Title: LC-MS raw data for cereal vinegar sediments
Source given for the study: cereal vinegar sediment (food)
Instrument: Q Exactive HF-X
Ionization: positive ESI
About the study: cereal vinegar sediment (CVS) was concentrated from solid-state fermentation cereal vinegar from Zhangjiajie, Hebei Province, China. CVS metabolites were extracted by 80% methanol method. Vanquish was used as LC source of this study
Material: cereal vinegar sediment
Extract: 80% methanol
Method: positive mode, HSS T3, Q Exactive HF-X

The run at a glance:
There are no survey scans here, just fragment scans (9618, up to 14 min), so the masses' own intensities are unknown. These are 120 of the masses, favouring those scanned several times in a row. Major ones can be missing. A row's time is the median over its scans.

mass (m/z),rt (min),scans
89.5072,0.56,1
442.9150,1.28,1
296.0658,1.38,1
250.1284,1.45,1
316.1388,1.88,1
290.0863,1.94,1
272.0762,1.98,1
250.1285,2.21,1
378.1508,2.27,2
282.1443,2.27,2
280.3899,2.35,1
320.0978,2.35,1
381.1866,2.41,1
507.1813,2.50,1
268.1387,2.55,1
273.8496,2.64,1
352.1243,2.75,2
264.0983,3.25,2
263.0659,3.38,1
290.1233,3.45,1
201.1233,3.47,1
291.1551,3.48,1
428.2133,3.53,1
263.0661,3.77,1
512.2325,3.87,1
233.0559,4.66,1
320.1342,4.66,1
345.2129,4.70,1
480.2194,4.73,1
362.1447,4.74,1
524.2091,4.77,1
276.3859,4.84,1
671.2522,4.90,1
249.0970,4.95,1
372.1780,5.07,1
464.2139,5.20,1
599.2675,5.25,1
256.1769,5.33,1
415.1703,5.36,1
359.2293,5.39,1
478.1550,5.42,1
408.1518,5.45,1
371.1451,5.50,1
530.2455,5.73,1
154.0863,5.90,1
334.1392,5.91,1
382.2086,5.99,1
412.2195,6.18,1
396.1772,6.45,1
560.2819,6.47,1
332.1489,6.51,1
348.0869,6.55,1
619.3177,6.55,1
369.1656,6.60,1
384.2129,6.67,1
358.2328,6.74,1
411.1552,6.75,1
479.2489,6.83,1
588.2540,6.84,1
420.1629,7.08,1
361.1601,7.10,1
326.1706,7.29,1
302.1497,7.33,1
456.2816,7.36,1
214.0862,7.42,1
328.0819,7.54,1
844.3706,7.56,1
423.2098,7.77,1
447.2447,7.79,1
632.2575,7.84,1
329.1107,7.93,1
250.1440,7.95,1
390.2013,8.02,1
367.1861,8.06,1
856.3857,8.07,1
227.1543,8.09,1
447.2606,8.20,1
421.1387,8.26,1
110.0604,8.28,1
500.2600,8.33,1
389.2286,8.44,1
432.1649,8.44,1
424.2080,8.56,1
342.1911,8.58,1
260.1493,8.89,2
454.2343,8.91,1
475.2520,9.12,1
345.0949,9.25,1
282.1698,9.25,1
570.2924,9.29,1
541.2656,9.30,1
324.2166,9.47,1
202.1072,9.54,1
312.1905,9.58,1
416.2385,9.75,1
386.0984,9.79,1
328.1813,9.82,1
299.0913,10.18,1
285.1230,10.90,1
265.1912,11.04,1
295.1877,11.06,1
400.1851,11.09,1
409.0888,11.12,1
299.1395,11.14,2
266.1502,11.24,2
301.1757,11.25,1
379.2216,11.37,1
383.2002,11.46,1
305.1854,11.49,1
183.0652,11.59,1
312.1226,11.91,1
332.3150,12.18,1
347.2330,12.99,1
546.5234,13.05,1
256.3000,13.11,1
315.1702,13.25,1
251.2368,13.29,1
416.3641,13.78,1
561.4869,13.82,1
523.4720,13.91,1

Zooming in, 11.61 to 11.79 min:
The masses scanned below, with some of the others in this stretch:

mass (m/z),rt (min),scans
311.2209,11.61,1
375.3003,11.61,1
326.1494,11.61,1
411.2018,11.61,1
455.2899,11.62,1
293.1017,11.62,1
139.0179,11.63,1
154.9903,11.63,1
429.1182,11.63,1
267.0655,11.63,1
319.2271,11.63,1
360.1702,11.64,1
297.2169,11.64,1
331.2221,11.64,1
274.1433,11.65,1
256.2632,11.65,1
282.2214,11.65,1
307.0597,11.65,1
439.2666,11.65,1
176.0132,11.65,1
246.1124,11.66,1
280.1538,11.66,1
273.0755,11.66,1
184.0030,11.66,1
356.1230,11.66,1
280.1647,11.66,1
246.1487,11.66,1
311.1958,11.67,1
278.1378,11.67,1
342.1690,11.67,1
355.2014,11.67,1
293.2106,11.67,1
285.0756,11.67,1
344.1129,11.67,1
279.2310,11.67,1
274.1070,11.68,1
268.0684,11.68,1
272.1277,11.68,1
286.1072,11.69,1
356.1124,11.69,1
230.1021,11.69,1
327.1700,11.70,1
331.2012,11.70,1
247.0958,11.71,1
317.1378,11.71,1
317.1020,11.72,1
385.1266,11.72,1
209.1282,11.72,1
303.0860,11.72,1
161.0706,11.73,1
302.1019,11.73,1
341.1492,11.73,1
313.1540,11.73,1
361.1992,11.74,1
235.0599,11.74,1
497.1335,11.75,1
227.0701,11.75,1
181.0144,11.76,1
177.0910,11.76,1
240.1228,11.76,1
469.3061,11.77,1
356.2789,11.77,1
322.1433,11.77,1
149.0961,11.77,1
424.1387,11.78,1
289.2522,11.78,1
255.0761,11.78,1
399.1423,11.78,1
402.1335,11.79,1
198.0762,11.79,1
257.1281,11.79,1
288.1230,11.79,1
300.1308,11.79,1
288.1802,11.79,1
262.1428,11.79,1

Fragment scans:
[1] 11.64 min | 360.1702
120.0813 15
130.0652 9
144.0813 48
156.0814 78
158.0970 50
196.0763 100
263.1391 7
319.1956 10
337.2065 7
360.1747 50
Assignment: Likely formula C22H21N3O2 ([M+H]+, ion C22H22N3O2+). Confidence 0.99. Class: Indoles and derivatives.
Assigned peaks: m/z 120.0813 C8H10N+ | m/z 130.0652 C9H8N+ | m/z 144.0813 C10H10N+ | m/z 156.0814 C11H10N+ | m/z 158.0970 C11H12N+ | m/z 196.0763 C13H10NO+ | m/z 360.1747 C22H22N3O2+ (precursor)
Candidates for C22H21N3O2 [M+H]+, with the chance of each: Penicimine A, CC1c2[nH]c3ccccc3c2CC2C(=O)NC(Cc3ccccc3)C(=O)N21, p=0.46 | something else, p=0.54

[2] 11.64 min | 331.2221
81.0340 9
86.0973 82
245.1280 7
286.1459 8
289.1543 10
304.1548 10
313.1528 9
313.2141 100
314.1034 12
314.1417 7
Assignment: Neutral losses: H2O to 313.2141. Formula candidates: C16H31N2O5+ 0.90. Top candidate: [M+H]+ of C16H30N2O5. Under C16H31N2O5+: fragments: 313.2141 C16H29N2O4+, 86.0973 C5H12N+, 81.0340 C5H5O+. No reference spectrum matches.

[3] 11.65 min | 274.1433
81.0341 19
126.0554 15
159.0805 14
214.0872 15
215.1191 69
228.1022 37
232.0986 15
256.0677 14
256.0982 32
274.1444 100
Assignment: Neutral losses: C3H6 to 232.0986, C2H6O to 228.1022. Fragments with one fitting formula: 126.0554 C6H8NO2+, 81.0341 C5H5O+. Formula: undetermined. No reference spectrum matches.

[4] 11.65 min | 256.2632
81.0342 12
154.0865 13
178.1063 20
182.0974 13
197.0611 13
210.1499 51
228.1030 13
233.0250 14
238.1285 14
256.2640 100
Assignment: Formula: undetermined. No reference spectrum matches.

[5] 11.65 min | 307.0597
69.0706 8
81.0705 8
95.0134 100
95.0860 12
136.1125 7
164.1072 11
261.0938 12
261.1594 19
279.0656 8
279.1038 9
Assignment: Formula candidates: C18H11O5+ 0.55; C10H15N2O7S+ 0.36. Under C18H11O5+: peaks explained: 279.0656 C17H11O4+, 95.0134 C5H3O2+. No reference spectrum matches.

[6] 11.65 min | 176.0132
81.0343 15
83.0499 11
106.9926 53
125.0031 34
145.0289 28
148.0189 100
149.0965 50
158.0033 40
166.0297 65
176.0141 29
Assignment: Neutral losses: H2O to 158.0033, CO to 148.0189. Fragments with one fitting formula: 83.0499 C5H7O+, 81.0343 C5H5O+. Formula: undetermined. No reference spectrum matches.

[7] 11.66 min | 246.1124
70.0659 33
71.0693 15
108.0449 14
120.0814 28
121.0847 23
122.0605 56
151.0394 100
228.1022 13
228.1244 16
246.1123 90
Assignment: Composition C14H16NO3+; not identified further. Confidence 1.00.
Assigned peaks: m/z 70.0659 C4H8N+ | m/z 108.0449 C6H6NO+ | m/z 120.0814 C8H10N+ | m/z 122.0605 C7H8NO+ | m/z 151.0394 C8H7O3+ (loss of C6H9N) | m/z 228.1022 C14H14NO2+ (loss of H2O) | m/z 246.1123 C14H16NO3+ (precursor)

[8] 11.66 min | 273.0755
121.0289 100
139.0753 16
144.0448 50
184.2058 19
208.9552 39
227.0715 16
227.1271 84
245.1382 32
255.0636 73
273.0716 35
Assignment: Neutral losses: CH2O2 to 227.0715. Formula: undetermined. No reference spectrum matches.

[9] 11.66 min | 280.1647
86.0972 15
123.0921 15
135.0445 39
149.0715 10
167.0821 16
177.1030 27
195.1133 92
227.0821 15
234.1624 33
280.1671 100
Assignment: Ion formula probably C14H22N3O3+. Confidence 0.63.
Assigned peaks: m/z 86.0972 C5H12N+ | m/z 123.0921 C7H11N2+ | m/z 135.0445 C8H7O2+ | m/z 149.0715 C8H9N2O+ | m/z 167.0821 C8H11N2O2+ | m/z 177.1030 C10H13N2O+ | m/z 195.1133 C10H15N2O2+ (loss of C4H7NO) | m/z 280.1671 C14H22N3O3+ (precursor)

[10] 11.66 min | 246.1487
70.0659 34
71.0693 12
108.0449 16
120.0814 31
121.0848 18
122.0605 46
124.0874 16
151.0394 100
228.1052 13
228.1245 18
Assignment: Likely formula C15H19NO2 ([M+H]+, ion C15H20NO2+).

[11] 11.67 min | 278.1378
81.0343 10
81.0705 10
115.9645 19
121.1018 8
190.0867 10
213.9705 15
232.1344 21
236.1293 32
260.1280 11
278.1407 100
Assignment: Ion formula probably C15H20NO4+. Confidence 0.59.
Assigned peaks: m/z 81.0343 C5H5O+ | m/z 81.0705 C6H9+ | m/z 121.1018 C9H13+ | m/z 190.0867 C11H12NO2+ (loss of C4H8O2) | m/z 232.1344 C14H18NO2+ (loss of CH2O2) | m/z 236.1293 C13H18NO3+ (loss of C2H2O) | m/z 278.1407 C15H20NO4+ (precursor)

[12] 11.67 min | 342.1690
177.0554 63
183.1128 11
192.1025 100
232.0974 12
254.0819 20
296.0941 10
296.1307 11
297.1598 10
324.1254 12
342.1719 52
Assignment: Ion formula probably C20H24NO4+. Confidence 0.63.
Assigned peaks: m/z 177.0554 C10H9O3+ | m/z 192.1025 C11H14NO2+ | m/z 232.0974 C13H14NO3+ | m/z 254.0819 C15H12NO3+ (loss of C5H12O) | m/z 342.1719 C20H24NO4+ (precursor)

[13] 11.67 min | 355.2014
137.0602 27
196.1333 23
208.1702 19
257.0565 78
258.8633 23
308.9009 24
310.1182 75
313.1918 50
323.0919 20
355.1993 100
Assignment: Neutral losses: C2H2O to 313.1918. Formula: undetermined. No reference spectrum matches.

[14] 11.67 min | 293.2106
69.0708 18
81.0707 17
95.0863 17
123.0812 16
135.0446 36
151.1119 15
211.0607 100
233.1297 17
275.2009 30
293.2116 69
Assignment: Composition C18H29O3+; not identified further. Confidence 0.99.
Assigned peaks: m/z 69.0708 C5H9+ | m/z 81.0707 C6H9+ | m/z 95.0863 C7H11+ | m/z 123.0812 C8H11O+ | m/z 135.0446 C8H7O2+ | m/z 151.1119 C10H15O+ | m/z 275.2009 C18H27O2+ (loss of H2O) | m/z 293.2116 C18H29O3+ (precursor)

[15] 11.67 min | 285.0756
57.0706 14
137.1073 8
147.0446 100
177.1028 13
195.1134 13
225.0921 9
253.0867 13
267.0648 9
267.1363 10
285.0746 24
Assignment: Ion formula probably C16H13O5+. May be an in-source fragment. Confidence 0.89.
Assigned peaks: m/z 147.0446 C9H7O2+ | m/z 285.0746 C16H13O5+ (precursor)

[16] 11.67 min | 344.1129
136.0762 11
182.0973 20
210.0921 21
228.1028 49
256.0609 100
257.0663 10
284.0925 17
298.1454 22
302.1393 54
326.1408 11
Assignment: Ion formula probably C18H18NO6+. Confidence 0.73.
Assigned peaks: m/z 136.0762 C8H10NO+ | m/z 182.0973 C13H12N+ | m/z 210.0921 C14H12NO+ | m/z 228.1028 C14H14NO2+ | m/z 256.0609 C14H10NO4+ (loss of C4H8O2) | m/z 284.0925 C16H14NO4+ (loss of C2H4O2)

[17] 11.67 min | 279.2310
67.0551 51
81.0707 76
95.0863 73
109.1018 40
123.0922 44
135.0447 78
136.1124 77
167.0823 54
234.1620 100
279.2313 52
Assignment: Fragments with one fitting formula: 109.1018 C8H13+, 95.0863 C7H11+, 81.0707 C6H9+, 67.0551 C5H7+. Formula: undetermined. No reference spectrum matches.

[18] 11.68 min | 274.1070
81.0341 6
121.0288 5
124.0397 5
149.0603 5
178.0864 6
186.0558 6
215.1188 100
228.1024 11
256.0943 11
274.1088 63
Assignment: Likely calcium adduct ion: CaC9H20N3O4+. Confidence 0.57.

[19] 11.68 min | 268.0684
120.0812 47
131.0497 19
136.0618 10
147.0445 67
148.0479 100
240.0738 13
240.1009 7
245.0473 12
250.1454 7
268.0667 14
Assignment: Neutral losses: CO to 240.0738. Fragments with one fitting formula: 120.0812 C8H10N+. Commonly read as 120.0812 (phenylalanine immonium), though other structures fit. Formula: undetermined. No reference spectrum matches.

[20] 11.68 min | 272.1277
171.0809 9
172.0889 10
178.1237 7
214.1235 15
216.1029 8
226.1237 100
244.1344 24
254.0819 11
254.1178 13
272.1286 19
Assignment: Composition C16H18NO3+; not identified further. Confidence 1.00.
Assigned peaks: m/z 171.0809 C12H11O+ | m/z 214.1235 C14H16NO+ (loss of C2H2O2) | m/z 216.1029 C13H14NO2+ (loss of C3H4O) | m/z 226.1237 C15H16NO+ (loss of CH2O2) | m/z 244.1344 C15H18NO2+ (loss of CO) | m/z 254.1178 C16H16NO2+ (loss of H2O) | m/z 272.1286 C16H18NO3+ (precursor)

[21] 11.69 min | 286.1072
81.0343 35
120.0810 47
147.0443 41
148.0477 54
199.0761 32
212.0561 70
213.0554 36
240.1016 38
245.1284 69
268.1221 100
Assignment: Fragments with one fitting formula: 120.0810 C8H10N+, 81.0343 C5H5O+. Commonly read as 120.0810 (phenylalanine immonium), though other structures fit. Formula: undetermined. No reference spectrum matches.

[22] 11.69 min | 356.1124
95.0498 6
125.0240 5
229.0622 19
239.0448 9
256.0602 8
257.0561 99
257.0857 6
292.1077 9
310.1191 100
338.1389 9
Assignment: Fragments with one fitting formula: 125.0240 C6H5O3+, 95.0498 C6H7O+. Formula: undetermined. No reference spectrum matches.

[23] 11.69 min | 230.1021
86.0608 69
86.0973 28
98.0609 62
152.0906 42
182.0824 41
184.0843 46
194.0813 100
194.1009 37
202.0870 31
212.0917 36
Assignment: Composition C10H16NO5+; not identified further. Confidence 0.99.
Assigned peaks: m/z 86.0608 C4H8NO+ | m/z 86.0973 C5H12N+ | m/z 98.0609 C5H8NO+ | m/z 182.0824 C9H12NO3+ (loss of CH4O2) | m/z 194.0813 C10H12NO3+ (loss of 2 H2O)

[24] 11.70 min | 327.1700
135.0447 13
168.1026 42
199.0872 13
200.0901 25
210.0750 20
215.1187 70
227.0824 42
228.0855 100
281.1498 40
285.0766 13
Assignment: Ion formula probably C19H23N2O3+. Another ion of the same compound would help confirm this.

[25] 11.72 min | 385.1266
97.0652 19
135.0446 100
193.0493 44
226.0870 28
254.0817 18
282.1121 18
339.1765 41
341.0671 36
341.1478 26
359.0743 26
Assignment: Fragments with one fitting formula: 97.0652 C6H9O+. Formula: undetermined. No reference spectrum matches.

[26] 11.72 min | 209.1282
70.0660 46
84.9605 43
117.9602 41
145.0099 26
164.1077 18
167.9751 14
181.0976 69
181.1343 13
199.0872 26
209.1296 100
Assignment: Ion formula probably C11H17N2O2+.

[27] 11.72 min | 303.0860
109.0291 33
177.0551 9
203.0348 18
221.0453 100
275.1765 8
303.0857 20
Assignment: Likely formula C16H14O6 ([M+H]+, ion C16H15O6+). Confidence 0.76.
Assigned peaks: m/z 109.0291 C6H5O2+ | m/z 177.0551 C10H9O3+ | m/z 203.0348 C11H7O4+ | m/z 221.0453 C11H9O5+ (loss of C5H6O) | m/z 303.0857 C16H15O6+ (precursor)

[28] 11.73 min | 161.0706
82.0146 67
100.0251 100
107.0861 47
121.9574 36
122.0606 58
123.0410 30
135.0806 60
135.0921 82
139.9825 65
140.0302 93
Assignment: Fragments with one fitting formula: 122.0606 C7H8NO+. Formula: undetermined. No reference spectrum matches.

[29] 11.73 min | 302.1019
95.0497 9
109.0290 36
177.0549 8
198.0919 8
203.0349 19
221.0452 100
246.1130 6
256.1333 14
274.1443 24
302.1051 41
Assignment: Ion formula probably C16H16NO5+. Another ion of the same compound would help confirm this. Confidence 0.73.
Assigned peaks: m/z 95.0497 C6H7O+ | m/z 109.0290 C6H5O2+ | m/z 177.0549 C10H9O3+ | m/z 198.0919 C13H12NO+ | m/z 203.0349 C11H7O4+ (loss of C5H9NO) | m/z 221.0452 C11H9O5+ (loss of C5H7N) | m/z 246.1130 C14H16NO3+ (loss of C2O2) | m/z 302.1051 C16H16NO5+ (precursor)

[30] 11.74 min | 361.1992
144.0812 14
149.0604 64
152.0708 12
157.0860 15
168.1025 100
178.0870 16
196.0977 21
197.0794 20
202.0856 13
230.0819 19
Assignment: Fragments with one fitting formula: 144.0812 C10H10N+. Formula: undetermined. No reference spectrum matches.

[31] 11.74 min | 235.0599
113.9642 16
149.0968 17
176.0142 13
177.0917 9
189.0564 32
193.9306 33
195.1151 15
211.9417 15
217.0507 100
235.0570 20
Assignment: Composition C12H11O5+; not identified further. Confidence 0.99.
Assigned peaks: m/z 189.0564 C11H9O3+ (loss of CH2O2) | m/z 217.0507 C12H9O4+ (loss of H2O)

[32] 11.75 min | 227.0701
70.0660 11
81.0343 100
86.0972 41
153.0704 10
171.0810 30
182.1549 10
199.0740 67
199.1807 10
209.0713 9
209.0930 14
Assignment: Fragments with one fitting formula: 86.0972 C5H12N+, 81.0343 C5H5O+, 70.0660 C4H8N+. Commonly read as 86.0972 (leucine or isoleucine immonium), though other structures fit. Formula: undetermined. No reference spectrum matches.

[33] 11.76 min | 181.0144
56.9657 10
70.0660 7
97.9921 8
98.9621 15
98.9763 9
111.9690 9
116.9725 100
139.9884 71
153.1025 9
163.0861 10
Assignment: Likely inorganic or metal-containing ion. Confidence 0.80.

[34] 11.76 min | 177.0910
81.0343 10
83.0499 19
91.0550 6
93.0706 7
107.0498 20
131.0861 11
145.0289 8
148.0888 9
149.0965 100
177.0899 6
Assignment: Composition C11H13O2+; not identified further. Confidence 0.99.
Assigned peaks: m/z 81.0343 C5H5O+ (loss of C6H8O) | m/z 83.0499 C5H7O+ (loss of C6H6O) | m/z 91.0550 C7H7+ (loss of C4H6O2) | m/z 93.0706 C7H9+ (loss of C4H4O2) | m/z 107.0498 C7H7O+ (loss of C4H6O) | m/z 131.0861 C10H11+ (loss of CH2O2) | m/z 149.0965 C10H13O+ (loss of CO) | m/z 177.0899 C11H13O2+ (precursor)

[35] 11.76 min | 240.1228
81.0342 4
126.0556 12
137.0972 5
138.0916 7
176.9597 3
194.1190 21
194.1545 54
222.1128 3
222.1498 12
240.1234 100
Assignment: Ion formula probably C12H18NO4+.

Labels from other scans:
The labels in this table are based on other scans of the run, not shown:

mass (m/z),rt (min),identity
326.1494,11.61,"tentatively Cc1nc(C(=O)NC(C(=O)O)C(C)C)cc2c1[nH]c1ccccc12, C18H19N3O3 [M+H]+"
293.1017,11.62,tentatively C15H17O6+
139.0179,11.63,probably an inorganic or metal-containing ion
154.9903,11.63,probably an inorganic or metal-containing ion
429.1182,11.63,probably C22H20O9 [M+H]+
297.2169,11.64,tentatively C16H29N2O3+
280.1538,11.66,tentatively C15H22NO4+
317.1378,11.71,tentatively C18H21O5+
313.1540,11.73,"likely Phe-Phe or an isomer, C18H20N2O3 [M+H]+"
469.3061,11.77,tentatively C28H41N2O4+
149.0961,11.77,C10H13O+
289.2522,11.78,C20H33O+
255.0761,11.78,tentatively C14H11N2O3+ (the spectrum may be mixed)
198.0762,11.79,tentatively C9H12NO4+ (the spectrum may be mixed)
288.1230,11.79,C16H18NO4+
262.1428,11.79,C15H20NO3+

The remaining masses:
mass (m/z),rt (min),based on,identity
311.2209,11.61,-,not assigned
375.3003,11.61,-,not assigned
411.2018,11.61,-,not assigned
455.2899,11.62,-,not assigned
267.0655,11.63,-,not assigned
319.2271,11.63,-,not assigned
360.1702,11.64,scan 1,probably C22H21N3O2 [M+H]+
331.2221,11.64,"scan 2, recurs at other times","not assigned (perhaps background, or a peak's tail)"
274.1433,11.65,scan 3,not assigned
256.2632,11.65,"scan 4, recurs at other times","not assigned (perhaps background, or a peak's tail)"
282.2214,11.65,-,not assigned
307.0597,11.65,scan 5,not assigned
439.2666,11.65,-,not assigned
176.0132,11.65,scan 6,not assigned
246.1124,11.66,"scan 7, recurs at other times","C14H16NO3+ (perhaps background, or a peak's tail)"
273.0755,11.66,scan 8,not assigned
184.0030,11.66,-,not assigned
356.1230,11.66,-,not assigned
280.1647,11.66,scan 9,tentatively C14H22N3O3+
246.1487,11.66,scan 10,probably C15H19NO2 [M+H]+
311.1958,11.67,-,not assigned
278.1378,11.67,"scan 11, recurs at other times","tentatively C15H20NO4+ (perhaps background, or a peak's tail)"
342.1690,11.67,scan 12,tentatively C20H24NO4+
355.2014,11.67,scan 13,not assigned
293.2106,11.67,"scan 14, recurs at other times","C18H29O3+ (perhaps background, or a peak's tail)"
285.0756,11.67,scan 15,tentatively C16H13O5+
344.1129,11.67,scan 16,tentatively C18H18NO6+
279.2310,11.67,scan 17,not assigned
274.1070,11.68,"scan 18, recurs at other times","probably a calcium adduct ion (perhaps background, or a peak's tail)"
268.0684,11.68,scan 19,not assigned
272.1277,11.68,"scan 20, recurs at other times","C16H18NO3+ (perhaps background, or a peak's tail)"
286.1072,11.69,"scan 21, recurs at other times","not assigned (perhaps background, or a peak's tail)"
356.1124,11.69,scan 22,not assigned
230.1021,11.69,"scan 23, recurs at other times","C10H16NO5+ (perhaps background, or a peak's tail)"
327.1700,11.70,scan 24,tentatively C19H23N2O3+
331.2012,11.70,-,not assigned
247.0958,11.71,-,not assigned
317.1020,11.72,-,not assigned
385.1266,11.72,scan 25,not assigned
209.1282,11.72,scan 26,tentatively C11H17N2O2+
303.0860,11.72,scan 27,probably C16H14O6 [M+H]+
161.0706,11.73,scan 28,not assigned
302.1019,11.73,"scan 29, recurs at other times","tentatively C16H16NO5+ (perhaps background, or a peak's tail)"
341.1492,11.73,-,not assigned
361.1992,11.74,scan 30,not assigned
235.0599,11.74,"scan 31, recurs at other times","C12H11O5+ (perhaps background, or a peak's tail)"
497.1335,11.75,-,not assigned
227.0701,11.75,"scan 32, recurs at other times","not assigned (perhaps background, or a peak's tail)"
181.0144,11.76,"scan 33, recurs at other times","probably an inorganic or metal-containing ion (perhaps background, or a peak's tail)"
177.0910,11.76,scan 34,C11H13O2+
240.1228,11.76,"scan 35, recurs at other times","tentatively C12H18NO4+ (perhaps background, or a peak's tail)"
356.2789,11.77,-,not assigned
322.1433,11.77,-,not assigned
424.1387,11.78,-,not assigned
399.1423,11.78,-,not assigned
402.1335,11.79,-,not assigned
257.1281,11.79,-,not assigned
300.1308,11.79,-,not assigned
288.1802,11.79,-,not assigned